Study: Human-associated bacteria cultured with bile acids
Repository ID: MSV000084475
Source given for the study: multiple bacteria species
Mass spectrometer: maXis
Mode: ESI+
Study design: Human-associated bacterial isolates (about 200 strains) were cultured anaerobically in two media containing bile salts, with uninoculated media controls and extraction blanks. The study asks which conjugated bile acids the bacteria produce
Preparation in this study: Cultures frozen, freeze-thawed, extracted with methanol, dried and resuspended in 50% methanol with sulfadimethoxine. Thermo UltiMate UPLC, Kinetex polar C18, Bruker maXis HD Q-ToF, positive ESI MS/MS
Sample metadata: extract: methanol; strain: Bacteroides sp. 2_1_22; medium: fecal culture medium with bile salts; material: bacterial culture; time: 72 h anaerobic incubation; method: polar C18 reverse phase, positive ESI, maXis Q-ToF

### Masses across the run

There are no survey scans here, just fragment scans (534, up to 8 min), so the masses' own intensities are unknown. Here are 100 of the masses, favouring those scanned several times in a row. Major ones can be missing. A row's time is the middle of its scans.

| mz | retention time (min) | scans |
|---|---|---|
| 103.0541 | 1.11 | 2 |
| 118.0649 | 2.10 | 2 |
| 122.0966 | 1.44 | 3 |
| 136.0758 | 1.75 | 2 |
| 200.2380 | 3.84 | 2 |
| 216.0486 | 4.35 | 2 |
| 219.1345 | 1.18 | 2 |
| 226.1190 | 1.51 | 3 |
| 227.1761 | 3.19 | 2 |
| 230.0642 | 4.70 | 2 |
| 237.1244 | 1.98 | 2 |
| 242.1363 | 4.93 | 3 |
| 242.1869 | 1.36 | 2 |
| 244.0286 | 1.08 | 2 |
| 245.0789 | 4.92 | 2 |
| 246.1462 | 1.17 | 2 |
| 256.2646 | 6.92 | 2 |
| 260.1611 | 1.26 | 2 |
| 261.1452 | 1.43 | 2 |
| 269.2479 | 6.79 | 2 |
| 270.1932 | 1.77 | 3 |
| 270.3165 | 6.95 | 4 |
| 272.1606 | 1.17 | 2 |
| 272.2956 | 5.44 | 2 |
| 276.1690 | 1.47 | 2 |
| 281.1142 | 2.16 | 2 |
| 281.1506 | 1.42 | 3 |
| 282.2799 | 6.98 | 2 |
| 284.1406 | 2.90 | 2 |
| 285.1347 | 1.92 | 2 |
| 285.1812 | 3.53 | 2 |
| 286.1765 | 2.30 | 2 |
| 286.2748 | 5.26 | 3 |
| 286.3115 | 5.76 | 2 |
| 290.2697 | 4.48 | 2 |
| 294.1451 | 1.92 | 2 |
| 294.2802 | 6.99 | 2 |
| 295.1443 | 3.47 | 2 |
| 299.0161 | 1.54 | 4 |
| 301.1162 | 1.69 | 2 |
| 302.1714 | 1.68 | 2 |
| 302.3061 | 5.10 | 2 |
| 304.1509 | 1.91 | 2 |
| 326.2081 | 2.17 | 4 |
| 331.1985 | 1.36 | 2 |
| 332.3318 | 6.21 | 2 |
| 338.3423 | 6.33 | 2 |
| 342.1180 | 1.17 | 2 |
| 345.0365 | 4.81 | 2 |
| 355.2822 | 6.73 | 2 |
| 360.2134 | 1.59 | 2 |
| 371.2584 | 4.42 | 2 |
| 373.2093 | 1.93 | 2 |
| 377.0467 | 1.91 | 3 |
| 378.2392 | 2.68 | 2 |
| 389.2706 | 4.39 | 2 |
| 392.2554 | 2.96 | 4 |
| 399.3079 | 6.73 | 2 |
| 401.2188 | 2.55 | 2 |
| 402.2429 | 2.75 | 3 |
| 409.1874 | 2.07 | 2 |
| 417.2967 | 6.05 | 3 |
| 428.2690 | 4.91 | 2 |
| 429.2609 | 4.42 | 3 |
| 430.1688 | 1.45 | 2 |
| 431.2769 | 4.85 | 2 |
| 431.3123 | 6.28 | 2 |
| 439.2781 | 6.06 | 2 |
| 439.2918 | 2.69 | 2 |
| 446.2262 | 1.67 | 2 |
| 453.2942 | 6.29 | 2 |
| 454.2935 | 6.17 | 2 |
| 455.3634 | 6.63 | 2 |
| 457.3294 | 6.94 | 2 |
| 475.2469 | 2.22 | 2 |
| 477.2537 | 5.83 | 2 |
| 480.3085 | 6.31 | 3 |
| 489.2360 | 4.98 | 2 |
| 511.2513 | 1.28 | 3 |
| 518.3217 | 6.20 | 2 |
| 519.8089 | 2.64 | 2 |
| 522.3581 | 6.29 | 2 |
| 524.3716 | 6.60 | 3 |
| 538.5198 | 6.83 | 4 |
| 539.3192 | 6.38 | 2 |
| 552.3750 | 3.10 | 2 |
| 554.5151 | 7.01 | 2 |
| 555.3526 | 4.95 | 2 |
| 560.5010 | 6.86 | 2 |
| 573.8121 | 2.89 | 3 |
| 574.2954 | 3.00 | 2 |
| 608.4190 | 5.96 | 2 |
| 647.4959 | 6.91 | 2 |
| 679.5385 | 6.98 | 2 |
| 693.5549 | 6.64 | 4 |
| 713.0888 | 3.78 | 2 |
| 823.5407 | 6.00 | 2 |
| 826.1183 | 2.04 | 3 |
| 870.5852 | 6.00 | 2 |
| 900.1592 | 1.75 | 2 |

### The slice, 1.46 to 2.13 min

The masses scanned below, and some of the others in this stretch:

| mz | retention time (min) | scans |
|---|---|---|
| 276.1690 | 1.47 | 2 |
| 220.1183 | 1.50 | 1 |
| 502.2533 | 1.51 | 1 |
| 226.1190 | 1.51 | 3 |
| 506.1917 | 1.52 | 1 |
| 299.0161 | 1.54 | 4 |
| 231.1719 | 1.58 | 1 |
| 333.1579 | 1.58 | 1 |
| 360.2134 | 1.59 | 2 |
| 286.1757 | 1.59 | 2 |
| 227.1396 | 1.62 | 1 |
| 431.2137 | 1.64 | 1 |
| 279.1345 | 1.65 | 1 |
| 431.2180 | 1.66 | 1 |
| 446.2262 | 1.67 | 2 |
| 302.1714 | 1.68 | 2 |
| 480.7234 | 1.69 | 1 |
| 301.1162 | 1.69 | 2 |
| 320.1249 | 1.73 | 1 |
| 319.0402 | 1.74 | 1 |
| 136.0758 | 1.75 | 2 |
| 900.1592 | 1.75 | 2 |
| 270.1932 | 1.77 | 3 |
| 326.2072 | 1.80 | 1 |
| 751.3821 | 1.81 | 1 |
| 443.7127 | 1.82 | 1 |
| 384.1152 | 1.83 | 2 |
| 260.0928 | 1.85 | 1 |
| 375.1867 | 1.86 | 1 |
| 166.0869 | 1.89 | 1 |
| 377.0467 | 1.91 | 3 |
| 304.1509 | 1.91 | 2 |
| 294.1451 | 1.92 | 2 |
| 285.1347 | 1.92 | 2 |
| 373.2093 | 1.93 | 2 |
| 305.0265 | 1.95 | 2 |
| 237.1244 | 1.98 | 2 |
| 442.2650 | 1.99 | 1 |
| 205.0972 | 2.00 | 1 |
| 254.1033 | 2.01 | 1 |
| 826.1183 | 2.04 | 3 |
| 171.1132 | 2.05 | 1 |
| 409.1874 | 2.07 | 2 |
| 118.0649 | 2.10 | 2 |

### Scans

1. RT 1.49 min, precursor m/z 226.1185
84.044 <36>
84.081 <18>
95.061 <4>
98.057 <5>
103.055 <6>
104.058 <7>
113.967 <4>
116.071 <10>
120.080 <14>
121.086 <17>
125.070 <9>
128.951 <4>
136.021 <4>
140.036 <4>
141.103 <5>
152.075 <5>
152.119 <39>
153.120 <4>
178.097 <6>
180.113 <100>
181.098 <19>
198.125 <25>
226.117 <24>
Ion C10H16N3O3+, likely [M+H]+ of C10H15N3O3; structure open.
Peak formulas, by exact mass:
- 226.117: C10H16N3O3+ precursor
- 181.098: C9H13N2O2+ loss of CH3NO
- 180.113: C9H14N3O+ loss of CH2O2
- 178.097: C9H12N3O+ loss of CH4O2
- 152.119: C8H14N3+ loss of C2H2O3
- 141.103: C7H13N2O+ loss of C3H3NO2
- 121.086: C5H13O3+
- 116.071: C5H10NO2+
- 103.055: C8H7+
- 95.061: C5H7N2+
- 84.081: C5H10N+
- 84.044: C4H6NO+

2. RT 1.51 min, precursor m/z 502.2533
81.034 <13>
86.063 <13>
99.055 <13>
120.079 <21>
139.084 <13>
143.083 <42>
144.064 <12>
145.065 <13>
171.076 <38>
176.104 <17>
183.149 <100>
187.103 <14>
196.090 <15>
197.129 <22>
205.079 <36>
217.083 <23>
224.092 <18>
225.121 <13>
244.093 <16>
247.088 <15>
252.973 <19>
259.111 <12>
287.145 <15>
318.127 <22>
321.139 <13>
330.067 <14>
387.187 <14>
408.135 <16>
Fragments with one fitting formula: 171.076 C7H11N2O3+, 99.055 C4H7N2O+, 81.034 C5H5O+.

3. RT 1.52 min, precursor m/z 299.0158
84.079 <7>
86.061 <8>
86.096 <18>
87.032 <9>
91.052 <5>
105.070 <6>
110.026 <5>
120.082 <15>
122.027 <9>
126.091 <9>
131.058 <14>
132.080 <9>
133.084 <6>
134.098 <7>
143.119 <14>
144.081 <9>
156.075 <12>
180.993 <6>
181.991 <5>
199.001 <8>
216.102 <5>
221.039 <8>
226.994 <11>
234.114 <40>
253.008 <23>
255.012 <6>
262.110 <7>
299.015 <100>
Fragments with one fitting formula: 86.096 C5H12N+, 86.061 C4H8NO+. Often a marker: 86.096 (leucine or isoleucine immonium); isomers are possible.

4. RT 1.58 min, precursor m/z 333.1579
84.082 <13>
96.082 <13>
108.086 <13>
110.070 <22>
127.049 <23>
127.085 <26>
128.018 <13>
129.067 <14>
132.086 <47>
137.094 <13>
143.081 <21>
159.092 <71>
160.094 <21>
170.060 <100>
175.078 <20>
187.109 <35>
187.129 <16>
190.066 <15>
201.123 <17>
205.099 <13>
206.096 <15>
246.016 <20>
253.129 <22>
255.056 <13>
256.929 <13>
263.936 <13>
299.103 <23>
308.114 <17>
Tentative composition C16H21N4O4+. This scan alone may not settle the call.

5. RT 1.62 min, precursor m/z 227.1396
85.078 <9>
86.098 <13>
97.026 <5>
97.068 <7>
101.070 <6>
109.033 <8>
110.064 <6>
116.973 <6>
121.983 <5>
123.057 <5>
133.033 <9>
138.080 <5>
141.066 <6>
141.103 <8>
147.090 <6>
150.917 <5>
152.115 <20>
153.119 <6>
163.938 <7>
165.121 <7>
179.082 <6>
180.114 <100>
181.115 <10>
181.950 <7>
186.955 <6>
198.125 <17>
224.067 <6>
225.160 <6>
Tentative formulas, best first: C11H19N2O3+, score 0.15. Fragments with one fitting formula: 101.070 C4H9N2O+.

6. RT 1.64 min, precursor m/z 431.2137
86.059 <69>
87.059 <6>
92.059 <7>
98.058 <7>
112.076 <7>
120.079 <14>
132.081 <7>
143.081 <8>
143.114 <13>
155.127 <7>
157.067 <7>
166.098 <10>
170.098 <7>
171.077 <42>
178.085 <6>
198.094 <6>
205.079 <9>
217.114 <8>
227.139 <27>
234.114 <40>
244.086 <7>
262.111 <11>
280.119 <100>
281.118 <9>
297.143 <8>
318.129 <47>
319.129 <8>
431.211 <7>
Tentative composition C18H31N4O8+. This scan alone may not settle the call.
Peak formulas, by exact mass:
- 431.211: C18H31N4O8+ precursor
- 318.129: C12H20N3O7+
- 280.119: C14H18NO5+
- 234.114: C16H14N2+•
- 227.139: C11H19N2O3+
- 171.077: C7H11N2O3+
- 166.098: C8H12N3O+
- 143.081: C6H11N2O2+
- 132.081: C9H10N+
- 112.076: C6H10NO+
- 86.059: C4H8NO+

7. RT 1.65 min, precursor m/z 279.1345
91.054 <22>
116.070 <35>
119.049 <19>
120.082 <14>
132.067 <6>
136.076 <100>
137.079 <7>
[M+H]+ of C14H18N2O4. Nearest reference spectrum tyrosyl-proline, NC(Cc1ccc(O)cc1)C(=O)N1CCCC1C(=O)O; the fit is partial, so an isomer is as likely.
Peak formulas, by exact mass:
- 136.076: C8H10NO+
- 119.049: C8H7O+
- 116.070: C5H10NO2+
- 91.054: C7H7+

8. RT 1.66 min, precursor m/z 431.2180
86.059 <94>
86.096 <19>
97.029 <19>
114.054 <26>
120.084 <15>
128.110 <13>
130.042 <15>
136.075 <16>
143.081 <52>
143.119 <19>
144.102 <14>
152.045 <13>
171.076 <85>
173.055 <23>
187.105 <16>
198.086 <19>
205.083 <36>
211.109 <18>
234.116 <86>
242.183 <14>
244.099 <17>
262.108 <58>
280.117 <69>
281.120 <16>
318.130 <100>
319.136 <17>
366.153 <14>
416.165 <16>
Fragments with one fitting formula: 173.055 C6H9N2O4+, 171.076 C7H11N2O3+, 152.045 C6H6N3O2+, 144.102 C7H14NO2+, 143.119 C7H15N2O+, 97.029 C5H5O2+, 86.096 C5H12N+, 86.059 C4H8NO+. Often a marker: 86.096 (leucine or isoleucine immonium); isomers are possible.

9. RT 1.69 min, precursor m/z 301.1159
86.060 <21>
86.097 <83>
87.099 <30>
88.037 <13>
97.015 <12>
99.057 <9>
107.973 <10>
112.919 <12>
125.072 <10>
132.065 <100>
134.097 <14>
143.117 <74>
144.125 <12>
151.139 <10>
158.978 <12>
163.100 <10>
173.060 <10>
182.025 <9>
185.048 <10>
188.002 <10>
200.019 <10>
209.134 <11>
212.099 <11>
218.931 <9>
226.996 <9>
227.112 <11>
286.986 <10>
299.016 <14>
Elutes with scan 7, and the two masses fit one molecule, C14H18N2O4, as [M+H]+ there and [M+Na]+ here. The ion is then C14H18N2NaO4+.

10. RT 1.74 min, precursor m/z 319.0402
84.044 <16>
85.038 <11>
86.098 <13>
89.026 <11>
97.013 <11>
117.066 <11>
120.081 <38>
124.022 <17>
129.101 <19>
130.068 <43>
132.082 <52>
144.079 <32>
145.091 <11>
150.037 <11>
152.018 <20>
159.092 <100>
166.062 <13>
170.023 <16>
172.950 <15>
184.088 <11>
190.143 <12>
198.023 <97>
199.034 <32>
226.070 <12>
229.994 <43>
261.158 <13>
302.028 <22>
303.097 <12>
Fragments with one fitting formula: 84.044 C4H6NO+. Often a marker: 84.044 (glutamate or glutamine fragment); isomers are possible.

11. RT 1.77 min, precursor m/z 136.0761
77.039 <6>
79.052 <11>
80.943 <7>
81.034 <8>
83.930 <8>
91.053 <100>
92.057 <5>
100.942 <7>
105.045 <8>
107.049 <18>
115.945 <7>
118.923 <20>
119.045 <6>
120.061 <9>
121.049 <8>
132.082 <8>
Ion formula C8H10NO+; adduct and structure open.

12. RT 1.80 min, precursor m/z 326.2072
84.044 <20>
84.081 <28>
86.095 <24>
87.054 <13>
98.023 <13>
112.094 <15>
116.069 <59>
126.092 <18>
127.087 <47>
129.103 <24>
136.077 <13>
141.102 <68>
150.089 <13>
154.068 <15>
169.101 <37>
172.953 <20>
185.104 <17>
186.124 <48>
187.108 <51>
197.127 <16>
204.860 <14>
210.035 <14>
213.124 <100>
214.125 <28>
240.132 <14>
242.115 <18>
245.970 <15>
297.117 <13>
Ion formula C16H28N3O4+; adduct and structure open. This scan alone may not settle the call.

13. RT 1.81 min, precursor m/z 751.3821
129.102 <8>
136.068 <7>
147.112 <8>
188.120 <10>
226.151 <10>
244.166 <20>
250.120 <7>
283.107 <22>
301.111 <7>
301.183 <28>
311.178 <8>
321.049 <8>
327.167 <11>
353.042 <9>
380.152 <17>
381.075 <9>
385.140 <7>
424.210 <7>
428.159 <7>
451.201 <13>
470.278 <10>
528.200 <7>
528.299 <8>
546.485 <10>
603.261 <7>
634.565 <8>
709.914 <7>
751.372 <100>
Fragments with one fitting formula: 147.112 C6H15N2O2+.

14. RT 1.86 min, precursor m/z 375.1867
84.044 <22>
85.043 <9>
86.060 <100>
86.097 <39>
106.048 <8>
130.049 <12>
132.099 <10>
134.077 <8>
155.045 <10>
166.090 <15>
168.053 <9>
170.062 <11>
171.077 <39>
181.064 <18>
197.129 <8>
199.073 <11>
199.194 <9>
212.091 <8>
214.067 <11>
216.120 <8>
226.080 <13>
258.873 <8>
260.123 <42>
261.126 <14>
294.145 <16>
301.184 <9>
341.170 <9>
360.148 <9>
Ion C15H27N4O7+, likely [M+H]+ of C15H26N4O7; structure open. This scan alone may not settle the call.
Possible structures for C15H26N4O7 [M+H]+ (probability):
- Glu-Asn-Leu, CC(C)CC(NC(=O)C(CC(N)=O)NC(=O)C(N)CCC(=O)O)C(=O)O 0.17
- Glu-Asn-Ile, CCC(C)C(NC(=O)C(CC(N)=O)NC(=O)C(N)CCC(=O)O)C(=O)O 0.06
- not listed 0.77
Peak formulas, by exact mass:
- 294.145: C14H20N3O4+
- 260.123: C10H18N3O5+
- 214.067: C4H12N3O7+
- 199.073: C11H9N3O+•
- 197.129: C10H17N2O2+
- 181.064: C13H9O+
- 171.077: C7H11N2O3+
- 155.045: C6H7N2O3+
- 130.049: C5H8NO3+
- 86.097: C5H12N+
- 86.060: C4H8NO+
- 84.044: C4H6NO+

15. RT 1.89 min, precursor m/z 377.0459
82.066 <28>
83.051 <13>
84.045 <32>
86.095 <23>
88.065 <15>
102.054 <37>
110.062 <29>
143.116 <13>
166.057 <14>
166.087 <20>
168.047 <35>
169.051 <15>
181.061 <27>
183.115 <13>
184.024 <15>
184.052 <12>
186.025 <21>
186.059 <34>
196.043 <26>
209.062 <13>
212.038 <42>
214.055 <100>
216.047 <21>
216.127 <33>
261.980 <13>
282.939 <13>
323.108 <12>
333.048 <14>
Fragments with one fitting formula: 102.054 C4H8NO2+, 84.045 C4H6NO+, 82.066 C5H8N+. Often a marker: 84.045 (glutamate or glutamine fragment); isomers are possible.

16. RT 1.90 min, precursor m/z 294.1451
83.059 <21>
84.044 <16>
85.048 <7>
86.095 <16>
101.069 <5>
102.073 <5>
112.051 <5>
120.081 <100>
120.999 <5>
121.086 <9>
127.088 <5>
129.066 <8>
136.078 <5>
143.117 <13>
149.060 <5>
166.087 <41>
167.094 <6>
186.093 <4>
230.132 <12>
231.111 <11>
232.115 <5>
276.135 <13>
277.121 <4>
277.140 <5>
Likely Gln-Phe, NC(=O)CCC(N)C(=O)NC(Cc1ccccc1)C(=O)O or a close isomer (C14H19N3O4, [M+H]+).
Peak formulas, by exact mass:
- 276.135: C14H18N3O3+ loss of H2O
- 166.087: C9H12NO2+
- 149.060: C9H9O2+
- 129.066: C5H9N2O2+
- 120.081: C8H10N+
- 112.051: C4H6N3O+
- 84.044: C4H6NO+

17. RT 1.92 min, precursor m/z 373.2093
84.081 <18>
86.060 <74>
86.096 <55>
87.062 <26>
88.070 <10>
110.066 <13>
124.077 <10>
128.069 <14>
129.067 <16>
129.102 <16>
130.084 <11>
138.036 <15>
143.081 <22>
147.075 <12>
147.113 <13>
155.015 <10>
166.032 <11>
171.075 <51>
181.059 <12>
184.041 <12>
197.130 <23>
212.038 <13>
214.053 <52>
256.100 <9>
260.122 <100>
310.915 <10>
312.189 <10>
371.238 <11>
Tentative composition C16H29N4O6+. This scan alone may not settle the call.

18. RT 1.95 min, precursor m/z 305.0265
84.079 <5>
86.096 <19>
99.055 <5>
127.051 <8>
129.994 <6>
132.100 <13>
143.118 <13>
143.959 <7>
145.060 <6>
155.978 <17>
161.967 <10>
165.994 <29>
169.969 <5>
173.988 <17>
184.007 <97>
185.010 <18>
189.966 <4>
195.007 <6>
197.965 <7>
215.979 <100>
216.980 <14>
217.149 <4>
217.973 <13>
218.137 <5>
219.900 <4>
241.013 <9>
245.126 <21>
Ion C10H13N2O5S2+, likely [M+H]+ of C10H12N2O5S2; structure open. Likely class: Carboxylic acids and derivatives.
Possible structures for C10H12N2O5S2 [M+H]+ (probability):
- NC(CSCCC(=O)c1nc(C(=O)O)cs1)C(=O)O (in silico) 0.22
- not listed 0.78
Peak formulas, by exact mass:
- 215.979: C7H6NO3S2+ loss of C3H7NO2
- 195.007: C4H7N2O5S+
- 184.007: C7H6NO3S+
- 161.967: C4H4NO2S2+
- 155.978: C2H6NO3S2+
- 127.051: C5H7N2O2+
- 99.055: C4H7N2O+

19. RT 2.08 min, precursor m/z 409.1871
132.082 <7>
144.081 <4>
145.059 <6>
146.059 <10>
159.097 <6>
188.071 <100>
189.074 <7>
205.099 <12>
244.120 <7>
Ion formula C22H25N4O4+; adduct and structure open.
Peak formulas, by exact mass:
- 188.071: C11H10NO2+
- 146.059: C9H8NO+
- 144.081: C10H10N+

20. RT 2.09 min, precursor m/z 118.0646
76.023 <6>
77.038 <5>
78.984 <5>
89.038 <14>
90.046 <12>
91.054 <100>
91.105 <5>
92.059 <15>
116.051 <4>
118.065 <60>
Ion formula C8H8N+; adduct and structure open.
Peak formulas, by exact mass:
- 118.065: C8H8N+ precursor
- 91.054: C7H7+ loss of HCN
- 90.046: C7H6+•
- 89.038: C7H5+ loss of CH3N
- 77.038: C6H5+ loss of C2H3N

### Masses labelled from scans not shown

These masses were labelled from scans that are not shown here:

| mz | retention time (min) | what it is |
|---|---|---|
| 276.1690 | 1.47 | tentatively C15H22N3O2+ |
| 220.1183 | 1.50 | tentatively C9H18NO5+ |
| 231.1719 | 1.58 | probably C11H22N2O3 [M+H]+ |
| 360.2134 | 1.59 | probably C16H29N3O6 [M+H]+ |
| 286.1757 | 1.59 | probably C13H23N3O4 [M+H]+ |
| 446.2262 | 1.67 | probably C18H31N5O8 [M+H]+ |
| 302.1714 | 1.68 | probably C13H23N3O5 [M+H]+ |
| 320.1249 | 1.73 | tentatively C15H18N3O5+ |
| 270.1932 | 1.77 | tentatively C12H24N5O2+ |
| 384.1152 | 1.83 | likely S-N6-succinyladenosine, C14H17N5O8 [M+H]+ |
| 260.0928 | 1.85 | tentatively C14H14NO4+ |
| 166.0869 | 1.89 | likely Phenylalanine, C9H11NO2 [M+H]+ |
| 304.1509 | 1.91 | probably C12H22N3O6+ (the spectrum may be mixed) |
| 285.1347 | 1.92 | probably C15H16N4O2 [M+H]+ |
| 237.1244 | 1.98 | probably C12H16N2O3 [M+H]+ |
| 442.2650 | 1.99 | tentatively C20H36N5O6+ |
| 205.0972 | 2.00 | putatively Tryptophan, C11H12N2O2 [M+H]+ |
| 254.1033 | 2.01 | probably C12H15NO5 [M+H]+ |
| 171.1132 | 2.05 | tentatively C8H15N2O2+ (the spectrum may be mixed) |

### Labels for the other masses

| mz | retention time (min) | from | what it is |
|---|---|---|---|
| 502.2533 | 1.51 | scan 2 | not assigned |
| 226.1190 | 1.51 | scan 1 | probably C10H15N3O3 [M+H]+ |
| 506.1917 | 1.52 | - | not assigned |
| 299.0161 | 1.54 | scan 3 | not assigned |
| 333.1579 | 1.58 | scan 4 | tentatively C16H21N4O4+ |
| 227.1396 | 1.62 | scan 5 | not assigned |
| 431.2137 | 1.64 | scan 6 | tentatively C18H31N4O8+ |
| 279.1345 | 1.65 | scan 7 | tentatively tyrosyl-proline or an isomer, C14H18N2O4 [M+H]+ |
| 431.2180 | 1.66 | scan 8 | not assigned |
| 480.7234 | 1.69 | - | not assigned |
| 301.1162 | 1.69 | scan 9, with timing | probably [M+Na]+ of the molecule that gives 279.1345 (tentatively tyrosyl-proline or an isomer) |
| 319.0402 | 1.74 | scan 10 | not assigned |
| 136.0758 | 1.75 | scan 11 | probably C8H10NO+ |
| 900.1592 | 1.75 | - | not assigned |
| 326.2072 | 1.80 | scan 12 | probably C16H28N3O4+ |
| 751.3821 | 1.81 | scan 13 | not assigned |
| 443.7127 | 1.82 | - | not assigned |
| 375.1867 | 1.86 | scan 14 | probably C15H26N4O7 [M+H]+ |
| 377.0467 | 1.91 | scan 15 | not assigned |
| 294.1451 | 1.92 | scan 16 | likely Gln-Phe or an isomer, C14H19N3O4 [M+H]+ |
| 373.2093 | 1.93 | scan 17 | tentatively C16H29N4O6+ |
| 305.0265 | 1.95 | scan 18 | probably C10H12N2O5S2 [M+H]+ |
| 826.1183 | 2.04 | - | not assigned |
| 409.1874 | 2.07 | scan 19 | C22H25N4O4+ |
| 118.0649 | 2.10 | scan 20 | C8H8N+ |

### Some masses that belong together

- At 1.65 min, 2 masses probably come from one molecule, tentatively tyrosyl-proline or an isomer (C14H18N2O4): 279.1345 [M+H]+ and 301.1162 [M+Na]+.